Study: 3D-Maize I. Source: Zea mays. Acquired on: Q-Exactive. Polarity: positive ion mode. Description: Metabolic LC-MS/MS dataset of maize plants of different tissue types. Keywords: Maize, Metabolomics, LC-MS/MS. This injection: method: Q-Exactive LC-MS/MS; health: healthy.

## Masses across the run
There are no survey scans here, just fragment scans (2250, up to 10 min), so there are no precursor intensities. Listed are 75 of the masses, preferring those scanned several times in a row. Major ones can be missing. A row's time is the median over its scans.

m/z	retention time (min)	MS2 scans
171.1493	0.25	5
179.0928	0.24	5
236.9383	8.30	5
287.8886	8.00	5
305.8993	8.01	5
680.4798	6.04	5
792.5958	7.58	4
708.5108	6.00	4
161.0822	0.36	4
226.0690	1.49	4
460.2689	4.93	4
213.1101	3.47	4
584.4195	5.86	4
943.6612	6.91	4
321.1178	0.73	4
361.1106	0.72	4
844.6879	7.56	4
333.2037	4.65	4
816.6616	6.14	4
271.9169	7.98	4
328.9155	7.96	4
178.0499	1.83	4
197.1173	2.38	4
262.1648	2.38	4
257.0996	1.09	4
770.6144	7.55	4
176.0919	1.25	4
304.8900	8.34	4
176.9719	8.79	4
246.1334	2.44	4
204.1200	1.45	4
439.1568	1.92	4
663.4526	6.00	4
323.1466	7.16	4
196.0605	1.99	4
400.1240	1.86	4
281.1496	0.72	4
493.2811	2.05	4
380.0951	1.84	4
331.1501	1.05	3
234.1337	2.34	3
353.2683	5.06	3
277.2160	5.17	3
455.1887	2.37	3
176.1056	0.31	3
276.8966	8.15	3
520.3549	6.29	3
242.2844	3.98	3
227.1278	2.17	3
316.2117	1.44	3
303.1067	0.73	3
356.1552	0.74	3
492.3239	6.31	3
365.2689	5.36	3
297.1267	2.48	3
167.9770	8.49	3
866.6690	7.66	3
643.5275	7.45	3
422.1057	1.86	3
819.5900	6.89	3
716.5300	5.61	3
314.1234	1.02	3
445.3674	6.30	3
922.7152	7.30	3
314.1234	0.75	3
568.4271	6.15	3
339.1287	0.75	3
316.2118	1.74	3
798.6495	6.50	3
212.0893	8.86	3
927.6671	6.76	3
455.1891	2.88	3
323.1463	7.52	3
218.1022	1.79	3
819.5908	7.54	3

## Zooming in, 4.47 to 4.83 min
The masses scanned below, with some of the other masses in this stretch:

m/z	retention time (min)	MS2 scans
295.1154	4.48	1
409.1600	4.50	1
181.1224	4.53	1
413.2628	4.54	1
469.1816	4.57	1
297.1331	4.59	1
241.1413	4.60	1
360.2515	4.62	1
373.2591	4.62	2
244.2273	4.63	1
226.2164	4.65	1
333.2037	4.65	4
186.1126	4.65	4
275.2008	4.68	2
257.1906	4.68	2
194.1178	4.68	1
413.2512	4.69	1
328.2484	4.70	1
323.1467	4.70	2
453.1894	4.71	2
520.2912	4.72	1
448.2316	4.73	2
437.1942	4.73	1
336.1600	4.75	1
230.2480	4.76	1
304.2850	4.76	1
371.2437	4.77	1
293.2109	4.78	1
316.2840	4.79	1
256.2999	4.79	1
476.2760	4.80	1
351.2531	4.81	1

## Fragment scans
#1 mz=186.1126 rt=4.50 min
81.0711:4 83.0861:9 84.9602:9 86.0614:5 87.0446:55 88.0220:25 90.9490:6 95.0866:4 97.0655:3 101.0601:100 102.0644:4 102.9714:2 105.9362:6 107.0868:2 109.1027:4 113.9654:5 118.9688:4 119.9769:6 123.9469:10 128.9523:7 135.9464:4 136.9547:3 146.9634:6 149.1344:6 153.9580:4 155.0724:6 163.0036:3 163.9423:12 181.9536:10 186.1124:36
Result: Best ion formula, uncertain: C9H16NO3+.
Peaks: 81.0711: C6H9+; 83.0861: C6H11+; 87.0446: C4H7O2+; 101.0601: C5H9O2+; 186.1124: C9H16NO3+ precursor

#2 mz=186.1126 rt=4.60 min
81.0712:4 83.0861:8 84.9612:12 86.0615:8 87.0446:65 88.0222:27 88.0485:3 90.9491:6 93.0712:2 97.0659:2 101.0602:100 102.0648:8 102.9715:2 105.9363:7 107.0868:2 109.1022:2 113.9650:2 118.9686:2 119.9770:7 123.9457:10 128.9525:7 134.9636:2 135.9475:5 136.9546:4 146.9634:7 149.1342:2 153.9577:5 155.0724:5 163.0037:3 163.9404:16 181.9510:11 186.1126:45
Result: Best ion formula, uncertain: C9H16NO3+.
Peaks: 83.0861: C6H11+; 87.0446: C4H7O2+; 101.0602: C5H9O2+; 186.1126: C9H16NO3+ precursor

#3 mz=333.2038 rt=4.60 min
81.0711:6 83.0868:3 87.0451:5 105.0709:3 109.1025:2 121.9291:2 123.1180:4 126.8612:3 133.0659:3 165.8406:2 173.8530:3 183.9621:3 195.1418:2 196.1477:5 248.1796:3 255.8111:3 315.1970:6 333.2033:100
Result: Ion formula C18H30NaO4+; adduct and structure open. This ion alone may not settle the call.

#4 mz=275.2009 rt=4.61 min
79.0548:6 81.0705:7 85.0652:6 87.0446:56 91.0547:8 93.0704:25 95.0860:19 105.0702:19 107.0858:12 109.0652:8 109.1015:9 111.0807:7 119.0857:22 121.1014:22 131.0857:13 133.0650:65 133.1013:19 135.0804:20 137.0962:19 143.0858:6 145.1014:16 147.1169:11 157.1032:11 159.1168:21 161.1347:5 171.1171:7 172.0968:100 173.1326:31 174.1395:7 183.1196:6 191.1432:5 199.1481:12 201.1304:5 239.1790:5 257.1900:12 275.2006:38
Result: C18H27O2+; most likely C18H26O2 as [M+H]+. No structure assigned.
Peaks: 79.0548: C6H7+; 81.0705: C6H9+; 85.0652: C5H9O+; 87.0446: C4H7O2+; 91.0547: C7H7+; 93.0704: C7H9+; 95.0860: C7H11+; 105.0702: C8H9+; 107.0858: C8H11+; 109.0652: C7H9O+; 109.1015: C8H13+; 111.0807: C7H11O+; 119.0857: C9H11+; 121.1014: C9H13+; 131.0857: C10H11+; 133.0650: C9H9O+; 133.1013: C10H13+; 135.0804: C9H11O+; 137.0962: C9H13O+; 143.0858: C11H11+; 145.1014: C11H13+; 147.1169: C11H15+; 159.1168: C12H15+; 171.1171: C13H15+; 173.1326: C13H17+; 191.1432: C13H19O+; 199.1481: C15H19+; 239.1790: C18H23+; 257.1900: C18H25O+; 275.2006: C18H27O2+ precursor

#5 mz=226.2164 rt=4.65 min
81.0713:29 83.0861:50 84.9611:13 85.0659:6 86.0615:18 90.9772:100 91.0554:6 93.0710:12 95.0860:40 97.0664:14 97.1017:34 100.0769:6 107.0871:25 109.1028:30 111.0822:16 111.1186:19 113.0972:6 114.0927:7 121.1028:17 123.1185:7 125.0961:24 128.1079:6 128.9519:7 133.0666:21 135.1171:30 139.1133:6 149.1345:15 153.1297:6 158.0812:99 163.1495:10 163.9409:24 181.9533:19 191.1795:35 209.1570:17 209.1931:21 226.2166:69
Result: Ion formula C14H28NO+; adduct and structure open. Some main peaks are unassigned, so the spectrum may be mixed.

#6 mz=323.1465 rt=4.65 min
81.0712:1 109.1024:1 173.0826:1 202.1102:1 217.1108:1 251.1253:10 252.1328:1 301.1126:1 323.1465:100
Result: Best ion formula, uncertain: C15H24NaO6+. This scan alone may not settle the call.
Peaks: 109.1024: C8H13+; 251.1253: C12H20NaO4+; 323.1465: C15H24NaO6+ precursor

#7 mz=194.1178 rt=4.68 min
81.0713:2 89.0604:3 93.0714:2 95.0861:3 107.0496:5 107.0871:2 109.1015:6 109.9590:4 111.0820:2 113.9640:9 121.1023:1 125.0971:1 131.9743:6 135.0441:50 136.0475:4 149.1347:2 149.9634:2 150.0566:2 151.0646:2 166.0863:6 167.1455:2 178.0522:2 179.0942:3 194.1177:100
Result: C11H16NO2+; most likely C11H15NO2 as [M+H]+. No structure assigned.
Peaks: 95.0861: C7H11+; 107.0496: C7H7O+; 109.1015: C8H13+; 135.0441: C8H7O2+; 166.0863: C9H12NO2+; 194.1177: C11H16NO2+ precursor

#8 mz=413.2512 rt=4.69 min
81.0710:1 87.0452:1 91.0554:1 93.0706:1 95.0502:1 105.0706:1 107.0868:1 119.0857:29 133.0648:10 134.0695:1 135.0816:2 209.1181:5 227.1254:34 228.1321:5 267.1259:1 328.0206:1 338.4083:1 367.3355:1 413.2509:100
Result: C20H38NaO7+; most likely C20H38O7 as [M+Na]+. No structure assigned.
Peaks: 87.0452: C4H7O2+; 119.0857: C9H11+; 133.0648: C9H9O+; 135.0816: C9H11O+; 209.1181: C12H17O3+; 227.1254: C10H20NaO4+; 413.2509: C20H38NaO7+ precursor

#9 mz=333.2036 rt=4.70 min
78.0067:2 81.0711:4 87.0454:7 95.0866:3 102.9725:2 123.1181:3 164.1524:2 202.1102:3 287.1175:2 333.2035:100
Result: Best ion formula, uncertain: C18H30NaO4+. This scan alone may not settle the call.

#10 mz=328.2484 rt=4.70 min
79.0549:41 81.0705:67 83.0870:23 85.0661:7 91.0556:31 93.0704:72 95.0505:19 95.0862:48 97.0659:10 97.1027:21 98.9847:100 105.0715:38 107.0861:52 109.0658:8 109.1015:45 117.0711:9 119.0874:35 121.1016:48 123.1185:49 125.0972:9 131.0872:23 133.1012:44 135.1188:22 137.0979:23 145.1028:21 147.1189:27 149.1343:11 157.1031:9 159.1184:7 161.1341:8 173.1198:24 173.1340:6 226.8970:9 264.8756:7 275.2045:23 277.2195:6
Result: Ion formula C18H34NO4+; adduct and structure open. This scan alone may not settle the call.

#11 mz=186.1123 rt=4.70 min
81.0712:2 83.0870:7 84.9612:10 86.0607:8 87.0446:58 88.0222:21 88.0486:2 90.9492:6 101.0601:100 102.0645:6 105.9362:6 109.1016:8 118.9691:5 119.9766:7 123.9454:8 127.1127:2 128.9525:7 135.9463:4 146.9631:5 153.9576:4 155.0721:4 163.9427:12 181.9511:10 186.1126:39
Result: Best ion formula, uncertain: C9H16NO3+.
Peaks: 86.0607: C4H8NO+; 87.0446: C4H7O2+; 101.0601: C5H9O2+; 109.1016: C8H13+; 186.1126: C9H16NO3+ precursor

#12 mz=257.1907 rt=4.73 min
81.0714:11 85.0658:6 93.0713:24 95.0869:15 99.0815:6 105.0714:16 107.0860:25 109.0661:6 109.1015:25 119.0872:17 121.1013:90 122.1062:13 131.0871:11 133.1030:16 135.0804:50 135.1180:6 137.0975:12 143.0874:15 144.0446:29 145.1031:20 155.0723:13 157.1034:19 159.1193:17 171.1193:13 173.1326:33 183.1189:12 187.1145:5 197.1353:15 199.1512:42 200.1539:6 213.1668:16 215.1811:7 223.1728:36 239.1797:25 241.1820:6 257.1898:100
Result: Elutes with scan 4, and the two masses fit one molecule, C18H26O2, as [M+H]+ there and [M+H-H2O]+ here. That would make the ion C18H25O+.

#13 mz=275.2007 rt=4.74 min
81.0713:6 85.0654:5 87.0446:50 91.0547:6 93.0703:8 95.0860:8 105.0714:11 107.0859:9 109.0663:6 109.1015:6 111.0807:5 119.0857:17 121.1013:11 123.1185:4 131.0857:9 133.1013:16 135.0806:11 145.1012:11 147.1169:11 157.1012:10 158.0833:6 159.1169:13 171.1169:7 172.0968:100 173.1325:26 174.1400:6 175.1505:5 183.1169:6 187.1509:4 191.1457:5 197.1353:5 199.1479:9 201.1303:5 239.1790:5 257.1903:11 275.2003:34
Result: C18H27O2+; most likely C18H26O2 as [M+H]+. No structure assigned.
Peaks: 85.0654: C5H9O+; 87.0446: C4H7O2+; 91.0547: C7H7+; 93.0703: C7H9+; 95.0860: C7H11+; 107.0859: C8H11+; 109.1015: C8H13+; 111.0807: C7H11O+; 119.0857: C9H11+; 121.1013: C9H13+; 131.0857: C10H11+; 133.1013: C10H13+; 135.0806: C9H11O+; 145.1012: C11H13+; 147.1169: C11H15+; 157.1012: C12H13+; 159.1169: C12H15+; 171.1169: C13H15+; 173.1325: C13H17+; 199.1479: C15H19+; 239.1790: C18H23+; 257.1903: C18H25O+; 275.2003: C18H27O2+ precursor

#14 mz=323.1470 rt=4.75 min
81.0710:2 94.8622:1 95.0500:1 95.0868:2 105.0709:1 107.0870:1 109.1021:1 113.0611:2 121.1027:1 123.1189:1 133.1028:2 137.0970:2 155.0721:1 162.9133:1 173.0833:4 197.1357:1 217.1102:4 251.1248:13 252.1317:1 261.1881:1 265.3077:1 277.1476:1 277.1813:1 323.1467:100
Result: Best ion formula, uncertain: C15H24NaO6+. This scan alone may not settle the call.

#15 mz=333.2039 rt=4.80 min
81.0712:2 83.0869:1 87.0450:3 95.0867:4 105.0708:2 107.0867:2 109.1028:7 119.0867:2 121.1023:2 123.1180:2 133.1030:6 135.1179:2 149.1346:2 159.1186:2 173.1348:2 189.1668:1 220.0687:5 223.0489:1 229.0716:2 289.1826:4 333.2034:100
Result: Best ion formula, uncertain: C18H30NaO4+. This scan alone may not settle the call.

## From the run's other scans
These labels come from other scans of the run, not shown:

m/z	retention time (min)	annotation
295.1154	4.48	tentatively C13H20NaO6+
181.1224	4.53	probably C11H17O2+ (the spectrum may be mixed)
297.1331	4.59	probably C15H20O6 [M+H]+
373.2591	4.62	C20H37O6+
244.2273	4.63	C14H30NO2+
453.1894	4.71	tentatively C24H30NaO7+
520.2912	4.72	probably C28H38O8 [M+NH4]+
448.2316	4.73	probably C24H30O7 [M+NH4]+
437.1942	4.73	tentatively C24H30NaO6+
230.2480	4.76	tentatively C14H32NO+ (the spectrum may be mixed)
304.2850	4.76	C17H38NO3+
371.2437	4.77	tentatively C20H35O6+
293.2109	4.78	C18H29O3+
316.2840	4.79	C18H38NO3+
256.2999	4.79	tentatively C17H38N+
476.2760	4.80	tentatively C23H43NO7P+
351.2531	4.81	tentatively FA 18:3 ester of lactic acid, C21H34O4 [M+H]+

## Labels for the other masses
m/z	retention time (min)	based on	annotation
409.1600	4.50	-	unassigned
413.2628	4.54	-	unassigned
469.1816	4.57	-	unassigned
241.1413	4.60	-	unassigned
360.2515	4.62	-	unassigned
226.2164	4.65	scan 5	probably C14H28NO+ (the spectrum may be mixed)
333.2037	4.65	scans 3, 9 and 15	probably C18H30NaO4+
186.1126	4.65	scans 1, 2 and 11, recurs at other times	tentatively C9H16NO3+ (perhaps background, or a peak's tail)
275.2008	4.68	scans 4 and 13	probably C18H26O2 [M+H]+
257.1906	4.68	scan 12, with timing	probably [M+H-H2O]+ of the molecule that gives 275.2008 (C18H26O2)
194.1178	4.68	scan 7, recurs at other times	probably C11H15NO2 [M+H]+ (perhaps background, or a peak's tail)
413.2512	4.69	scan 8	probably C20H38O7 [M+Na]+
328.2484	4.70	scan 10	probably C18H34NO4+
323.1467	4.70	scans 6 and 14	tentatively C15H24NaO6+
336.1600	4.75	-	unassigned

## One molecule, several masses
- At 4.68 min, 2 masses probably come from one molecule, C18H26O2: 275.2008 [M+H]+ and 257.1906 [M+H-H2O]+.